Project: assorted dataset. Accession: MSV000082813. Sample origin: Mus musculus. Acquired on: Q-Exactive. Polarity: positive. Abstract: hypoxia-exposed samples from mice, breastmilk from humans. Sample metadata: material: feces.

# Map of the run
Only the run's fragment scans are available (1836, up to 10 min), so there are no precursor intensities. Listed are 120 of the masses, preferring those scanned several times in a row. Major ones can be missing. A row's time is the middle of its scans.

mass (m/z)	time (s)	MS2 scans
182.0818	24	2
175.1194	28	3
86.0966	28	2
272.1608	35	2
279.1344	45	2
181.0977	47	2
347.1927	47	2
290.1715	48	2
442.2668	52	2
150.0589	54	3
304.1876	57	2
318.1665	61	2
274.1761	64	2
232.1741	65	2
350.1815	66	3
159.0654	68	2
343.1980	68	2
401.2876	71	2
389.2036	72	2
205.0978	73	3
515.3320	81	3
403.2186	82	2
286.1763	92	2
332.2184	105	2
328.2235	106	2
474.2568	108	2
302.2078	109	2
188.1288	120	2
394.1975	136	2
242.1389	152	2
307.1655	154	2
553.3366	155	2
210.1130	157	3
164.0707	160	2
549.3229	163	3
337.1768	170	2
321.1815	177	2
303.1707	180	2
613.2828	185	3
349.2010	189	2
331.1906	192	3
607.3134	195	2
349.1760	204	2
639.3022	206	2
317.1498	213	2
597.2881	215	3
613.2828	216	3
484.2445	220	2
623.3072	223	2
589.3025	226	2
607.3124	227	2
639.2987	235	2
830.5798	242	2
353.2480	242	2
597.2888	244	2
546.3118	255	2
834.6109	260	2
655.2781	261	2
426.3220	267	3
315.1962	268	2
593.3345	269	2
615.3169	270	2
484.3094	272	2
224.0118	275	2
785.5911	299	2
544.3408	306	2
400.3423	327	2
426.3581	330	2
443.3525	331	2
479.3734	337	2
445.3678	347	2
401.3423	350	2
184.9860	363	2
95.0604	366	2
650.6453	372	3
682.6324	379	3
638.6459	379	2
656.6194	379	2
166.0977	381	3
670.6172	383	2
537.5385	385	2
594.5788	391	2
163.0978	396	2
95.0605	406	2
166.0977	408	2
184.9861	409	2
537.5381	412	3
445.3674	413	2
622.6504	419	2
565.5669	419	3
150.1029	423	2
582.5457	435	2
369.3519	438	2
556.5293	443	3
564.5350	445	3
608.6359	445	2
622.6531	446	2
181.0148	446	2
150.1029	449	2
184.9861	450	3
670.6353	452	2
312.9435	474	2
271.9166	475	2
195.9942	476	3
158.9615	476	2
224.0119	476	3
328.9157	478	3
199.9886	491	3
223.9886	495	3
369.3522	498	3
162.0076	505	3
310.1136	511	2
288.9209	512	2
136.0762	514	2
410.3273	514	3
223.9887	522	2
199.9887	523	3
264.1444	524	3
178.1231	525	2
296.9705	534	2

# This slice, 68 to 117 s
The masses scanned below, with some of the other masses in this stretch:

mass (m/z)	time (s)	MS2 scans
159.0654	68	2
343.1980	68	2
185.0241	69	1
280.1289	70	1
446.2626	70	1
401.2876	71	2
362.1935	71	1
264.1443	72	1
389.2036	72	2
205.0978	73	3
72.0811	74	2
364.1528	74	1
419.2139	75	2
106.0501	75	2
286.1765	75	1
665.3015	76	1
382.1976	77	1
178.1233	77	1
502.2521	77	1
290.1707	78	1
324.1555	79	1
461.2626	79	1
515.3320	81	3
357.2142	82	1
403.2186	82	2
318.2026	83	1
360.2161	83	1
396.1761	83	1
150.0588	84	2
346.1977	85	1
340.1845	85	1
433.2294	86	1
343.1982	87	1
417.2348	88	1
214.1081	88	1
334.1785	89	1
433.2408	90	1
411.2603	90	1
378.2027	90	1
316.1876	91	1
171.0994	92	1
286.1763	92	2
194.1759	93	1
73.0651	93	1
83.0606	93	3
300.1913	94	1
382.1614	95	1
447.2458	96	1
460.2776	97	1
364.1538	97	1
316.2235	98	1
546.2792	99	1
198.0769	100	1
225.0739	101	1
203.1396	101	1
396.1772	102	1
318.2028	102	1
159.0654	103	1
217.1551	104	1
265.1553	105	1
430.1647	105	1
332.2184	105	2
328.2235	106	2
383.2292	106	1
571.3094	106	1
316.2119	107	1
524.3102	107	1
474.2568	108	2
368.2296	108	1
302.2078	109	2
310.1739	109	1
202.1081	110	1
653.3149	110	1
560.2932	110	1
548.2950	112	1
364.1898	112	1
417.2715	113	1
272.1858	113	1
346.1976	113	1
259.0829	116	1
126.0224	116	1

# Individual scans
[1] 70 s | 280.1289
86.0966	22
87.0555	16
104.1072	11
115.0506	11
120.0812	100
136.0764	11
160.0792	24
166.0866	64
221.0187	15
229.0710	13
C13H18N3O4+; most likely C13H17N3O4 as [M+H]+. No structure assigned.
Peak formulas, by exact mass: 86.0966 C5H12N+ | 87.0555 C3H7N2O+ | 104.1072 C5H14NO+ | 115.0506 C4H7N2O2+ | 120.0812 C8H10N+ | 136.0764 C8H10NO+ | 166.0866 C9H12NO2+
Ranked candidates for C13H17N3O4 [M+H]+: Gly-Gly-Phe, NCC(=O)NCC(=O)NC(Cc1ccccc1)C(=O)O: 24% | none of these: 76%

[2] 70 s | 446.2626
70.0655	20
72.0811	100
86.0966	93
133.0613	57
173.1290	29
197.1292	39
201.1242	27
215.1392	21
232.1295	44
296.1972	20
C19H36N5O7+; most likely C19H35N5O7 as [M+H]+. No structure assigned.
Peak formulas, by exact mass: 70.0655 C4H8N+ | 72.0811 C4H10N+ | 86.0966 C5H12N+ | 133.0613 C4H9N2O3+ | 173.1290 C8H17N2O2+ | 197.1292 C10H17N2O2+ | 201.1242 C9H17N2O3+ | 215.1392 C10H19N2O3+ | 232.1295 C9H18N3O4+ | 296.1972 C15H26N3O3+
Ranked candidates for C19H35N5O7 [M+H]+: CC(C)CC(N)C(=O)NC(C(=O)NC(C(=O)NC(CC(N)=O)C(=O)O)C(C)C)C(C)O (in silico): 8% | CCC(C)C(N)C(=O)NC(C(=O)NC(C(=O)NC(CC(N)=O)C(=O)O)C(C)C)C(C)O (in silico): 3% | none of these: 89%

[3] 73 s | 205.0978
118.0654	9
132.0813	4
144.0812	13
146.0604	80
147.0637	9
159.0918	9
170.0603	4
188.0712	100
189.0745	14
C11H12N2O2, seen as [M+H]+. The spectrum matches Tryptophan, NC(Cc1c[nH]c2ccccc12)C(=O)O (MSI level 2). Ambiguous: O=C(O)CNCc1c[nH]c2ccccc12 fits too.
Peak formulas, by exact mass: 118.0654 C8H8N+ (C3H5NO2 lost) | 132.0813 C9H10N+ (C2H3NO2 lost) | 144.0812 C10H10N+ (CH3NO2 lost) | 146.0604 C9H8NO+ (C2H5NO lost) | 159.0918 C10H11N2+ (CH2O2 lost) | 170.0603 C11H8NO+ (H2O + NH3 lost) | 188.0712 C11H10NO2+ (NH3 lost)

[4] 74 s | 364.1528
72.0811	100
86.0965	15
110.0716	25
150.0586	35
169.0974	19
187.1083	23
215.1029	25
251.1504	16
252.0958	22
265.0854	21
Tentatively Val-Asp-Met, CSCCC(NC(=O)C(CC(=O)O)NC(=O)C(N)C(C)C)C(=O)O or a related isomer (C14H25N3O6S, [M+H]+).
Peak formulas, by exact mass: 72.0811 C4H10N+ | 86.0965 C5H12N+ | 110.0716 C5H8N3+ | 150.0586 C5H12NO2S+ | 169.0974 C8H13N2O2+ | 187.1083 C8H15N2O3+ | 215.1029 C9H15N2O4+ | 251.1504 C11H23O6+ | 265.0854 C9H17N2O5S+ (C5H9NO lost)

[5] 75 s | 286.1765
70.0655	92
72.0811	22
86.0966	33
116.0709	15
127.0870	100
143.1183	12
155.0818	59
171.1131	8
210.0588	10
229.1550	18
C13H24N3O4+; most likely C13H23N3O4 as [M+H]+. No structure assigned.
Peak formulas, by exact mass: 70.0655 C4H8N+ | 72.0811 C4H10N+ | 86.0966 C5H12N+ | 116.0709 C5H10NO2+ | 127.0870 C6H11N2O+ | 143.1183 C7H15N2O+ | 155.0818 C7H11N2O2+ | 171.1131 C8H15N2O2+ | 229.1550 C11H21N2O3+ (C2H3NO lost)
Ranked candidates for C13H23N3O4 [M+H]+: Gly-Pro-Ile, CCC(C)C(NC(=O)C1CCCN1C(=O)CN)C(=O)O: 15% | Gly-Pro-Leu, CC(C)CC(NC(=O)C1CCCN1C(=O)CN)C(=O)O: 10% | none of these: 75%

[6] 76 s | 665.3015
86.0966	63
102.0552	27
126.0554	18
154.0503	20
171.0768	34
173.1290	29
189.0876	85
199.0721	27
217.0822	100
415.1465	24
C26H45N6O14+; most likely C26H44N6O14 as [M+H]+. No structure assigned. Class: Polypeptides.
Peak formulas, by exact mass: 86.0966 C5H12N+ | 102.0552 C4H8NO2+ | 126.0554 C6H8NO2+ | 154.0503 C7H8NO3+ | 171.0768 C7H11N2O3+ | 173.1290 C8H17N2O2+ | 189.0876 C7H13N2O4+ | 199.0721 C8H11N2O4+ | 217.0822 C8H13N2O5+

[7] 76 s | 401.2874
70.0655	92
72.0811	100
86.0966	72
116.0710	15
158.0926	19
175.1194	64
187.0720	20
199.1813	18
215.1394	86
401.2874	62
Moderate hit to leucylleucylarginine, CC(C)CC(N)C(=O)NC(CC(C)C)C(=O)NC(CCCN=C(N)N)C(=O)O; C18H36N6O4 as [M+H]+. The formula is firmer than the structure. Ambiguous: leucylisoleucylarginine (CCC(C)C(NC(=O)C(N)CC(C)C)C(=O)NC(CCCN=C(N)N)C(=O)O) fits too.
Peak formulas, by exact mass: 70.0655 C4H8N+ | 72.0811 C4H10N+ | 86.0966 C5H12N+ | 116.0710 C5H10NO2+ | 158.0926 C6H12N3O2+ | 175.1194 C6H15N4O2+ | 187.0720 C7H11N2O4+ | 199.1813 C11H23N2O+ | 215.1394 C10H19N2O3+ | 401.2874 precursor

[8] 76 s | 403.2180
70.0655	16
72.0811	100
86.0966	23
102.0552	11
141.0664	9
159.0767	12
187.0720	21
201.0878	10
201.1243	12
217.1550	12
C17H31N4O7+; most likely C17H30N4O7 as [M+H]+. No structure assigned. Class: Polypeptides.
Peak formulas, by exact mass: 70.0655 C4H8N+ | 72.0811 C4H10N+ | 86.0966 C5H12N+ | 102.0552 C4H8NO2+ | 141.0664 C6H9N2O2+ | 159.0767 C6H11N2O3+ | 187.0720 C7H11N2O4+ | 201.0878 C8H13N2O4+ | 201.1243 C9H17N2O3+ | 217.1550 C10H21N2O3+

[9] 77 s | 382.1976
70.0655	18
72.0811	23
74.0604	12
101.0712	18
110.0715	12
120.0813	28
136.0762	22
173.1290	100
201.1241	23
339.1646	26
C18H28N3O6+; most likely C18H27N3O6 as [M+H]+. No structure assigned. This scan alone may not settle the call.
Peak formulas, by exact mass: 70.0655 C4H8N+ | 72.0811 C4H10N+ | 74.0604 C3H8NO+ | 101.0712 C4H9N2O+ | 110.0715 C5H8N3+ | 120.0813 C8H10N+ | 136.0762 C8H10NO+ | 173.1290 C8H17N2O2+ | 201.1241 C9H17N2O3+

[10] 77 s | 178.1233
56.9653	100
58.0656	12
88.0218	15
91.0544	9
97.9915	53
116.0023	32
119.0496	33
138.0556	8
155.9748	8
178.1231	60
Ion formula probably C11H16NO+. This spectrum alone may not be enough to confirm it. Some main peaks are unassigned, so the spectrum may be mixed.

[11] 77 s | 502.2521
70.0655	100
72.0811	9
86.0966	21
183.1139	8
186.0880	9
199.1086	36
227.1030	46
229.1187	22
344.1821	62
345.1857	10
C21H36N5O9+; most likely C21H35N5O9 as [M+H]+. No structure assigned. Class: Polypeptides.
Peak formulas, by exact mass: 70.0655 C4H8N+ | 72.0811 C4H10N+ | 86.0966 C5H12N+ | 183.1139 C9H15N2O2+ | 186.0880 C7H12N3O3+ | 199.1086 C9H15N2O3+ | 227.1030 C10H15N2O4+ | 229.1187 C10H17N2O4+ | 344.1821 C15H26N3O6+

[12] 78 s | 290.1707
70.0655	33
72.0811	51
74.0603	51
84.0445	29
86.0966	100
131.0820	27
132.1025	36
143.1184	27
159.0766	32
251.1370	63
C12H24N3O5+; most likely C12H23N3O5 as [M+H]+. No structure assigned.
Peak formulas, by exact mass: 70.0655 C4H8N+ | 72.0811 C4H10N+ | 74.0603 C3H8NO+ | 84.0445 C4H6NO+ | 86.0966 C5H12N+ | 131.0820 C5H11N2O2+ | 132.1025 C6H14NO2+ | 143.1184 C7H15N2O+ | 159.0766 C6H11N2O3+
Ranked candidates for C12H23N3O5 [M+H]+: Thr-Gly-Ile, CCC(C)C(NC(=O)CNC(=O)C(N)C(C)O)C(=O)O: 24% | none of these: 76%

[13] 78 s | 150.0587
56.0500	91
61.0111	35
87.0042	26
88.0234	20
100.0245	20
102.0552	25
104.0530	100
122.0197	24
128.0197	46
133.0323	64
Best structure, with high confidence: Methionine, CSCCC(N)C(=O)O (C5H11NO2S, [M+H]+).
Peak formulas, by exact mass: 56.0500 C3H6N+ (C2H6O2S lost) | 61.0111 C2H5S+ (C3H7NO2 lost) | 102.0552 C4H8NO2+ (CH4S lost) | 104.0530 C4H10NS+ (CH2O2 lost) | 133.0323 C5H9O2S+ (NH3 lost)
Ranked candidates for C5H11NO2S [M+H]+: Methionine, CSCCC(N)C(=O)O: 95% | none of these: 5%

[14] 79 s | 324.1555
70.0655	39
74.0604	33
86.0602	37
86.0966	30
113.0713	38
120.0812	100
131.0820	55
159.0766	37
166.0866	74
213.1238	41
Tentatively Gly-Thr-Phe, CC(O)C(NC(=O)CN)C(=O)NC(Cc1ccccc1)C(=O)O or a related isomer (C15H21N3O5, [M+H]+).
Peak formulas, by exact mass: 70.0655 C4H8N+ | 74.0604 C3H8NO+ | 86.0602 C4H8NO+ | 86.0966 C5H12N+ | 113.0713 C5H9N2O+ | 120.0812 C8H10N+ | 131.0820 C5H11N2O2+ | 159.0766 C6H11N2O3+ | 166.0866 C9H12NO2+ | 213.1238 C10H17N2O3+

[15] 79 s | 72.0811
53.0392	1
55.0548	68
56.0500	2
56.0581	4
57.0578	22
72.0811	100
The ion is C4H10N+. Possibly formed in the source.
Peak formulas, by exact mass: 55.0548 C4H7+ (NH3 lost) | 72.0811 precursor

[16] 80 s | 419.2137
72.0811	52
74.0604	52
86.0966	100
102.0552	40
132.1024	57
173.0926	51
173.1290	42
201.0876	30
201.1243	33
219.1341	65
C17H31N4O8+; most likely C17H30N4O8 as [M+H]+. No structure assigned.
Peak formulas, by exact mass: 72.0811 C4H10N+ | 74.0604 C3H8NO+ | 86.0966 C5H12N+ | 102.0552 C4H8NO2+ | 132.1024 C6H14NO2+ | 173.0926 C7H13N2O3+ | 173.1290 C8H17N2O2+ | 201.0876 C8H13N2O4+ | 201.1243 C9H17N2O3+ | 219.1341 C9H19N2O4+

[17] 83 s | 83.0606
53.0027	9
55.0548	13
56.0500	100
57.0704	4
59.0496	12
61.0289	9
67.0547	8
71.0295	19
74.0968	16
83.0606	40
C4H7N2+; most likely C4H6N2 as [M+H]+. No structure assigned.
Peak formulas, by exact mass: 56.0500 C3H6N+ (HCN lost) | 83.0606 precursor
Ranked candidates for C4H6N2 [M+H]+: Fomepizole, Cc1cn[nH]c1: 32% | 4-methylimidazole, Cc1cnc[nH]1: 6% | none of these: 62%

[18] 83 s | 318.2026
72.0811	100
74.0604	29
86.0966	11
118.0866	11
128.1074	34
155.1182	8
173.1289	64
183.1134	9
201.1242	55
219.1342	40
C14H28N3O5+; most likely C14H27N3O5 as [M+H]+. No structure assigned.
Peak formulas, by exact mass: 72.0811 C4H10N+ | 74.0604 C3H8NO+ | 86.0966 C5H12N+ | 118.0866 C5H12NO2+ | 128.1074 C7H14NO+ | 155.1182 C8H15N2O+ | 173.1289 C8H17N2O2+ | 183.1134 C9H15N2O2+ | 201.1242 C9H17N2O3+ | 219.1342 C9H19N2O4+ (C5H9NO lost)
Ranked candidates for C14H27N3O5 [M+H]+: Val-Thr-Val, CC(C)C(N)C(=O)NC(C(=O)NC(C(=O)O)C(C)C)C(C)O: 49% | none of these: 51%

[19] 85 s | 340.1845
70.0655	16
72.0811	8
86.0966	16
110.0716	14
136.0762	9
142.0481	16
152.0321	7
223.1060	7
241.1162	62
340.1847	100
Elutes with scan 18, and together they fit one molecule, C14H27N3O5, as [M+H]+ there and [M+Na]+ here. So this ion is probably C14H27N3NaO5+.
Peak formulas, by exact mass: 70.0655 C4H8N+ | 72.0811 C4H10N+ | 86.0966 C5H12N+ | 110.0716 C5H8N3+ | 136.0762 C8H10NO+ | 142.0481 C4H9NNaO3+ | 152.0321 C5H7NNaO3+ | 223.1060 C9H16N2NaO3+ | 241.1162 C9H18N2NaO4+ (C5H9NO lost) | 340.1847 precursor

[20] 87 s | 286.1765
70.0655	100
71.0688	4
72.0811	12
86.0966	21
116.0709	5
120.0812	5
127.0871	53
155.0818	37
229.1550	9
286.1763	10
C13H24N3O4+; most likely C13H23N3O4 as [M+H]+. No structure assigned.
Peak formulas, by exact mass: 70.0655 C4H8N+ | 72.0811 C4H10N+ | 86.0966 C5H12N+ | 116.0709 C5H10NO2+ | 120.0812 C8H10N+ | 127.0871 C6H11N2O+ | 155.0818 C7H11N2O2+ | 229.1550 C11H21N2O3+ (C2H3NO lost) | 286.1763 precursor
Ranked candidates for C13H23N3O4 [M+H]+: Gly-Pro-Ile, CCC(C)C(NC(=O)C1CCCN1C(=O)CN)C(=O)O: 16% | Gly-Pro-Leu, CC(C)CC(NC(=O)C1CCCN1C(=O)CN)C(=O)O: 10% | none of these: 74%

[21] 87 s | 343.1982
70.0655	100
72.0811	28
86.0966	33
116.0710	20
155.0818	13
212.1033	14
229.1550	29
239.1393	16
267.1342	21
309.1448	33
C15H27N4O5+; most likely C15H26N4O5 as [M+H]+. No structure assigned.
Peak formulas, by exact mass: 70.0655 C4H8N+ | 72.0811 C4H10N+ | 86.0966 C5H12N+ | 116.0710 C5H10NO2+ | 155.0818 C7H11N2O2+ | 212.1033 C9H14N3O3+ | 229.1550 C11H21N2O3+ | 239.1393 C12H19N2O3+ | 267.1342 C13H19N2O4+ (C2H8N2O lost)
Ranked candidates for C15H26N4O5 [M+H]+: Asn-Ile-Pro, CCC(C)C(NC(=O)C(N)CC(N)=O)C(=O)N1CCCC1C(=O)O: 12% | Asn-Leu-Pro, CC(C)CC(NC(=O)C(N)CC(N)=O)C(=O)N1CCCC1C(=O)O: 5% | none of these: 83%

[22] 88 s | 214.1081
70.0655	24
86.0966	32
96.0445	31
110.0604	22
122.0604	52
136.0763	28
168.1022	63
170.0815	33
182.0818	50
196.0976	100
C10H16NO4+; most likely C10H15NO4 as [M+H]+. No structure assigned.
Peak formulas, by exact mass: 70.0655 C4H8N+ | 86.0966 C5H12N+ | 96.0445 C5H6NO+ | 110.0604 C6H8NO+ | 122.0604 C7H8NO+ (C3H8O3 lost) | 136.0763 C8H10NO+ (C2H6O3 lost) | 168.1022 C9H14NO2+ (CH2O2 lost) | 170.0815 C8H12NO3+ (C2H4O lost) | 182.0818 C9H12NO3+ (CH4O lost) | 196.0976 C10H14NO3+ (H2O lost)

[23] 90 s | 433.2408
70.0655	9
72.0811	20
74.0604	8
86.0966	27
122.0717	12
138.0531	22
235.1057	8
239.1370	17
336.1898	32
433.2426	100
Tentatively CC(C)C(N)C(=O)NC(C(=O)N1CCCC1C(=O)N1CCCC1C(=O)O)C(C)C or a related isomer (C20H34N4O5, [M+Na]+). Another ion of the same compound would help confirm this.
Peak formulas, by exact mass: 70.0655 C4H8N+ | 72.0811 C4H10N+ | 74.0604 C3H8NO+ | 86.0966 C5H12N+ | 122.0717 C6H8N3+ | 138.0531 C5H9NNaO2+ | 235.1057 C10H16N2NaO3+ | 239.1370 C10H20N2NaO3+ | 336.1898 C15H27N3NaO4+ (C5H7NO lost) | 433.2426 precursor

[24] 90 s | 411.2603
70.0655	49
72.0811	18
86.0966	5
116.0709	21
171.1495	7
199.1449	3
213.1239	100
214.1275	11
Appears at about the same time as scan 23, and together they fit one molecule, C20H34N4O5, as [M+Na]+ there and [M+H]+ here. Likely CC(C)C(N)C(=O)NC(C(=O)N1CCCC1C(=O)N1CCCC1C(=O)O)C(C)C or a close isomer (C20H34N4O5, [M+H]+).
Peak formulas, by exact mass: 70.0655 C4H8N+ | 72.0811 C4H10N+ | 86.0966 C5H12N+ | 116.0709 C5H10NO2+ | 171.1495 C9H19N2O+ | 213.1239 C10H17N2O3+

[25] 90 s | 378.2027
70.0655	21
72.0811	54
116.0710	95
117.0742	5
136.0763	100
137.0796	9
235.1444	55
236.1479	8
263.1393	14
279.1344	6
C19H28N3O5+; most likely C19H27N3O5 as [M+H]+. No structure assigned.
Peak formulas, by exact mass: 70.0655 C4H8N+ | 72.0811 C4H10N+ | 116.0710 C5H10NO2+ | 136.0763 C8H10NO+ | 235.1444 C13H19N2O2+ | 263.1393 C14H19N2O3+ | 279.1344 C14H19N2O4+ (C5H9NO lost)
Ranked candidates for C19H27N3O5 [M+H]+: Val-Tyr-Pro, CC(C)C(N)C(=O)NC(Cc1ccc(O)cc1)C(=O)N1CCCC1C(=O)O: 27% | Tyr-Val-Pro, CC(C)C(NC(=O)C(N)Cc1ccc(O)cc1)C(=O)N1CCCC1C(=O)O: 20% | none of these: 53%

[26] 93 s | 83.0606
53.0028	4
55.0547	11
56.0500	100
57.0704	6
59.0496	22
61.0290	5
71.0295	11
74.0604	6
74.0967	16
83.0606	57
C4H7N2+; most likely C4H6N2 as [M+H]+. No structure assigned.
Peak formulas, by exact mass: 56.0500 C3H6N+ (HCN lost) | 83.0606 precursor
Ranked candidates for C4H6N2 [M+H]+: Fomepizole, Cc1cn[nH]c1: 32% | 4-methylimidazole, Cc1cnc[nH]1: 6% | none of these: 62%

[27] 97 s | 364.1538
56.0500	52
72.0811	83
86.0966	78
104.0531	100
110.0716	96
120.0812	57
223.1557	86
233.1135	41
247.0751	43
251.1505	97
Ion formula probably C14H26N3O6S+.
Peak formulas, by exact mass: 56.0500 C3H6N+ | 72.0811 C4H10N+ | 86.0966 C5H12N+ | 104.0531 C4H10NS+ | 110.0716 C5H8N3+ | 120.0812 C8H10N+ | 233.1135 C9H17N2O5+ | 247.0751 C9H15N2O4S+ | 251.1505 C11H23O6+

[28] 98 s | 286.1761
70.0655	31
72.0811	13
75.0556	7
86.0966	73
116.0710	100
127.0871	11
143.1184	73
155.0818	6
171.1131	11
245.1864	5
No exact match. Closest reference: Valylproline, CC(C)C(N)C(=O)N1CCCC1C(=O)O ([M+H]+ 215.1390), shifted by +71.0371 (+C3H5NO). That gives C13H23N3O4 ([M+H]+). The scaffold is a hypothesis.
Peak formulas, by exact mass: 70.0655 C4H8N+ | 72.0811 C4H10N+ | 86.0966 C5H12N+ | 116.0710 C5H10NO2+ | 127.0871 C6H11N2O+ | 143.1184 C7H15N2O+ | 155.0818 C7H11N2O2+

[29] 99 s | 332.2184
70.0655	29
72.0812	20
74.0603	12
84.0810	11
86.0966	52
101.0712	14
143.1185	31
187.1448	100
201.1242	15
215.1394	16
C15H30N3O5+; most likely C15H29N3O5 as [M+H]+. No structure assigned.
Peak formulas, by exact mass: 70.0655 C4H8N+ | 72.0812 C4H10N+ | 74.0603 C3H8NO+ | 84.0810 C5H10N+ | 86.0966 C5H12N+ | 101.0712 C4H9N2O+ | 143.1185 C7H15N2O+ | 187.1448 C9H19N2O2+ | 201.1242 C9H17N2O3+ | 215.1394 C10H19N2O3+

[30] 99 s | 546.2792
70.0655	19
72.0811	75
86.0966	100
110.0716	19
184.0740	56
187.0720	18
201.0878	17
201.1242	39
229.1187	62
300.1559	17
By mass alone: 110.0716 C5H8N3+, 86.0966 C5H12N+, 72.0811 C4H10N+, 70.0655 C4H8N+. Often a marker: 110.0716 (histidine immonium), 70.0655 (proline immonium); isomers are possible.

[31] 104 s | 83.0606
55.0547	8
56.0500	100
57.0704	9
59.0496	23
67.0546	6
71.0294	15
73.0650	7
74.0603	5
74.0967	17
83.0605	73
C4H7N2+; most likely C4H6N2 as [M+H]+. No structure assigned.
Peak formulas, by exact mass: 56.0500 C3H6N+ (HCN lost) | 83.0605 precursor
Ranked candidates for C4H6N2 [M+H]+: Fomepizole, Cc1cn[nH]c1: 32% | 4-methylimidazole, Cc1cnc[nH]1: 6% | none of these: 62%

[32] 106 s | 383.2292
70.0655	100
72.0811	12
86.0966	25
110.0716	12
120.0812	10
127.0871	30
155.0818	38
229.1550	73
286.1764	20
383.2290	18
C18H31N4O5+; most likely C18H30N4O5 as [M+H]+. No structure assigned. Class: Polypeptides.
Peak formulas, by exact mass: 70.0655 C4H8N+ | 72.0811 C4H10N+ | 86.0966 C5H12N+ | 110.0716 C5H8N3+ | 120.0812 C8H10N+ | 127.0871 C6H11N2O+ | 155.0818 C7H11N2O2+ | 229.1550 C11H21N2O3+ | 286.1764 C13H24N3O4+ (C5H7NO lost) | 383.2290 precursor
Ranked candidates for C18H30N4O5 [M+H]+: CCC(C)C(NC(=O)C1CCCN1C(=O)CNC(=O)C1CCCN1)C(=O)O (in silico): 13% | CC(C)CC(NC(=O)C1CCCN1C(=O)CNC(=O)C1CCCN1)C(=O)O (in silico): 5% | none of these: 82%

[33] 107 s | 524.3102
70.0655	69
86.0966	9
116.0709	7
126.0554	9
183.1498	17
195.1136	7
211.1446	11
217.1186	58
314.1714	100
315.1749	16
C25H42N5O7+; most likely C25H41N5O7 as [M+H]+. No structure assigned.
Peak formulas, by exact mass: 70.0655 C4H8N+ | 86.0966 C5H12N+ | 116.0709 C5H10NO2+ | 126.0554 C6H8NO2+ | 183.1498 C10H19N2O+ | 195.1136 C10H15N2O2+ | 211.1446 C11H19N2O2+ | 217.1186 C9H17N2O4+ | 314.1714 C14H24N3O5+
Ranked candidates for C25H41N5O7 [M+H]+: CCC(C)C(NC(=O)C1CCCN1)C(=O)N1CCCC1C(=O)N1CCCC1C(=O)NC(C(=O)O)C(C)O (in silico): 13% | none of these: 87%

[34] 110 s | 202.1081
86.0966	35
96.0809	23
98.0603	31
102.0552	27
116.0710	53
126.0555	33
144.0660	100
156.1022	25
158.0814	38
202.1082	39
The ion is C9H16NO4+.
Peak formulas, by exact mass: 86.0966 C5H12N+ | 96.0809 C6H10N+ | 98.0603 C5H8NO+ | 102.0552 C4H8NO2+ | 116.0710 C5H10NO2+ (C4H6O2 lost) | 126.0555 C6H8NO2+ (C3H8O2 lost) | 144.0660 C6H10NO3+ (C3H6O lost) | 156.1022 C8H14NO2+ (CH2O2 lost) | 158.0814 C7H12NO3+ (C2H4O lost) | 202.1082 precursor

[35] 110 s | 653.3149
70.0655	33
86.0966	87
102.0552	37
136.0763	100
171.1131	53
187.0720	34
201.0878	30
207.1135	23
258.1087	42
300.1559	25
Ion formula probably C29H45N6O11+.
Peak formulas, by exact mass: 70.0655 C4H8N+ | 86.0966 C5H12N+ | 102.0552 C4H8NO2+ | 136.0763 C8H10NO+ | 171.1131 C8H15N2O2+ | 187.0720 C7H11N2O4+ | 207.1135 C11H15N2O2+ | 258.1087 C10H16N3O5+ | 300.1559 C13H22N3O5+

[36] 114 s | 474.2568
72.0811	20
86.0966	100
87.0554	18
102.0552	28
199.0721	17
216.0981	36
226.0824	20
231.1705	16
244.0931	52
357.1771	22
C20H36N5O8+; most likely C20H35N5O8 as [M+H]+. No structure assigned.
Peak formulas, by exact mass: 72.0811 C4H10N+ | 86.0966 C5H12N+ | 87.0554 C3H7N2O+ | 102.0552 C4H8NO2+ | 199.0721 C8H11N2O4+ | 216.0981 C8H14N3O4+ | 226.0824 C9H12N3O4+ | 231.1705 C11H23N2O3+ | 244.0931 C9H14N3O5+ | 357.1771 C15H25N4O6+
Ranked candidates for C20H35N5O8 [M+H]+: CC(C)CC(NC(=O)C(CCC(=O)O)NC(=O)C(N)CC(N)=O)C(=O)NC(C(=O)O)C(C)C (in silico): 10% | CCC(C)C(NC(=O)C(CCC(=O)O)NC(=O)C(N)CC(N)=O)C(=O)NC(C(=O)O)C(C)C (in silico): 3% | none of these: 87%

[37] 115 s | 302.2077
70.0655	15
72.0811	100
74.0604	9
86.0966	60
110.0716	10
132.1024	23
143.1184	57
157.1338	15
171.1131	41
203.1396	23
C14H28N3O4+; most likely C14H27N3O4 as [M+H]+. No structure assigned.
Peak formulas, by exact mass: 70.0655 C4H8N+ | 72.0811 C4H10N+ | 74.0604 C3H8NO+ | 86.0966 C5H12N+ | 110.0716 C5H8N3+ | 132.1024 C6H14NO2+ | 143.1184 C7H15N2O+ | 157.1338 C8H17N2O+ | 171.1131 C8H15N2O2+ | 203.1396 C9H19N2O3+ (C5H9NO lost)
Ranked candidates for C14H27N3O4 [M+H]+: Ala-Ile-Val, CCC(C)C(NC(=O)C(C)N)C(=O)NC(C(=O)O)C(C)C: 8% | Ala-Val-Ile, CCC(C)C(NC(=O)C(NC(=O)C(C)N)C(C)C)C(=O)O: 7% | none of these: 85%

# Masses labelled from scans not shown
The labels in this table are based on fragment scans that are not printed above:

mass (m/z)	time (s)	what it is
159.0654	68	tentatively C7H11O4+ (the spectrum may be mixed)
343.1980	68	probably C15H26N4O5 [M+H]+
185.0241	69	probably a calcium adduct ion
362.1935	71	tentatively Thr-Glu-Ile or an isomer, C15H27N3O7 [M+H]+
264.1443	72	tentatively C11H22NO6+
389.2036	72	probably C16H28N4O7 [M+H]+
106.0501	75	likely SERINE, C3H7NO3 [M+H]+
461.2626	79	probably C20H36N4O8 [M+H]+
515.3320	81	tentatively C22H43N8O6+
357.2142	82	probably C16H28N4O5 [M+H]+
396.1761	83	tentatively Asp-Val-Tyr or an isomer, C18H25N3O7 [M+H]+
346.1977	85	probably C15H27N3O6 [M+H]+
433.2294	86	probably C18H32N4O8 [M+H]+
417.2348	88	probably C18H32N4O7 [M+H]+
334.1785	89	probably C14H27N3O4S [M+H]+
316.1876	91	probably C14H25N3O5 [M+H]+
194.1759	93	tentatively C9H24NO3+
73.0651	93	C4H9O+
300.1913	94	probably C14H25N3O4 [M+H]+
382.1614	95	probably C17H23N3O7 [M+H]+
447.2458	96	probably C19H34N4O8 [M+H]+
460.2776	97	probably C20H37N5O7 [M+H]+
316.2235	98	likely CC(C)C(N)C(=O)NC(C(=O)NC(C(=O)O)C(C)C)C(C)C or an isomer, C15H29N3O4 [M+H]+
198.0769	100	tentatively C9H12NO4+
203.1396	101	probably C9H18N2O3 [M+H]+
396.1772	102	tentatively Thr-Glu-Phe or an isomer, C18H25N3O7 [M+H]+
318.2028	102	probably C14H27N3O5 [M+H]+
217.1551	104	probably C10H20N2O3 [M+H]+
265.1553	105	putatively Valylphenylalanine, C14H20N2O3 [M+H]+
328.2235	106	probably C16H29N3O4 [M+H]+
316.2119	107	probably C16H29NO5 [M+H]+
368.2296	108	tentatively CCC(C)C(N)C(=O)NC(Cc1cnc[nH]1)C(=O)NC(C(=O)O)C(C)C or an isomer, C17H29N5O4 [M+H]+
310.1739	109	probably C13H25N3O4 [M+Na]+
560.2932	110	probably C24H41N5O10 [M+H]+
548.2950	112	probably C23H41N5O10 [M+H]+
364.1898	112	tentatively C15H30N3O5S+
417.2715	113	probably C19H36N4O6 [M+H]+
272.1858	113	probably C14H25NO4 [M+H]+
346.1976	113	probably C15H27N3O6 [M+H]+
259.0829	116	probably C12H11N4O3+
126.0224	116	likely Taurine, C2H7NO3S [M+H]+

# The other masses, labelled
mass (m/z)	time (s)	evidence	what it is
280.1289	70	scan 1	probably C13H17N3O4 [M+H]+
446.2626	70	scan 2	probably C19H35N5O7 [M+H]+
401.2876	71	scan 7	tentatively leucylleucylarginine or an isomer, C18H36N6O4 [M+H]+
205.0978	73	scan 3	putatively Tryptophan or an isomer, C11H12N2O2 [M+H]+
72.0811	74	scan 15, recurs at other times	C4H10N+ (perhaps background, or a peak's tail)
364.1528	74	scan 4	tentatively Val-Asp-Met or an isomer, C14H25N3O6S [M+H]+
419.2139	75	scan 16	probably C17H30N4O8 [M+H]+
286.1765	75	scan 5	probably C13H23N3O4 [M+H]+
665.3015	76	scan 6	probably C26H44N6O14 [M+H]+
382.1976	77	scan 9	probably C18H27N3O6 [M+H]+
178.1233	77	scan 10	tentatively C11H16NO+ (the spectrum may be mixed)
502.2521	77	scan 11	probably C21H35N5O9 [M+H]+
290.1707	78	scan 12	probably C12H23N3O5 [M+H]+
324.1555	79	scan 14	tentatively Gly-Thr-Phe or an isomer, C15H21N3O5 [M+H]+
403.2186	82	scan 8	probably C17H30N4O7 [M+H]+
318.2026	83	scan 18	probably C14H27N3O5 [M+H]+
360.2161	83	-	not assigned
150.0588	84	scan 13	Methionine, C5H11NO2S [M+H]+
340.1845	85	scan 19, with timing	probably [M+Na]+ of the molecule that gives 318.2026 (C14H27N3O5)
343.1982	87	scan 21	probably C15H26N4O5 [M+H]+
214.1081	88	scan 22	probably C10H15NO4 [M+H]+
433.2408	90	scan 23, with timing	probably [M+Na]+ of the molecule that gives 411.2603 (C20H34N4O5)
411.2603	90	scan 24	likely CC(C)C(N)C(=O)NC(C(=O)N1CCCC1C(=O)N1CCCC1C(=O)O)C(C)C or an isomer, C20H34N4O5 [M+H]+
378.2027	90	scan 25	probably C19H27N3O5 [M+H]+
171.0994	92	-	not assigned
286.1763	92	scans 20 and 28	probably C13H23N3O4 [M+H]+
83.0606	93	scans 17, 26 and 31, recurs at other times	probably C4H6N2 [M+H]+ (perhaps background, or a peak's tail)
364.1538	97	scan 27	tentatively C14H26N3O6S+
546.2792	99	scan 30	not assigned
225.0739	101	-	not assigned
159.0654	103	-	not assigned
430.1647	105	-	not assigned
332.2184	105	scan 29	probably C15H29N3O5 [M+H]+
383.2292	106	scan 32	probably C18H30N4O5 [M+H]+
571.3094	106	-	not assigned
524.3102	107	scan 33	probably C25H41N5O7 [M+H]+
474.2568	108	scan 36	probably C20H35N5O8 [M+H]+
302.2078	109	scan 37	probably C14H27N3O4 [M+H]+
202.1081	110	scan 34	C9H16NO4+
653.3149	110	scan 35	tentatively C29H45N6O11+

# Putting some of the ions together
- At 83 s, 2 masses probably come from one molecule, C14H27N3O5: 318.2026 [M+H]+ and 340.1845 [M+Na]+.
- At 90 s, 2 masses probably come from one molecule, likely CC(C)C(N)C(=O)NC(C(=O)N1CCCC1C(=O)N1CCCC1C(=O)O)C(C)C or an isomer (C20H34N4O5): 411.2603 [M+H]+ and 433.2408 [M+Na]+.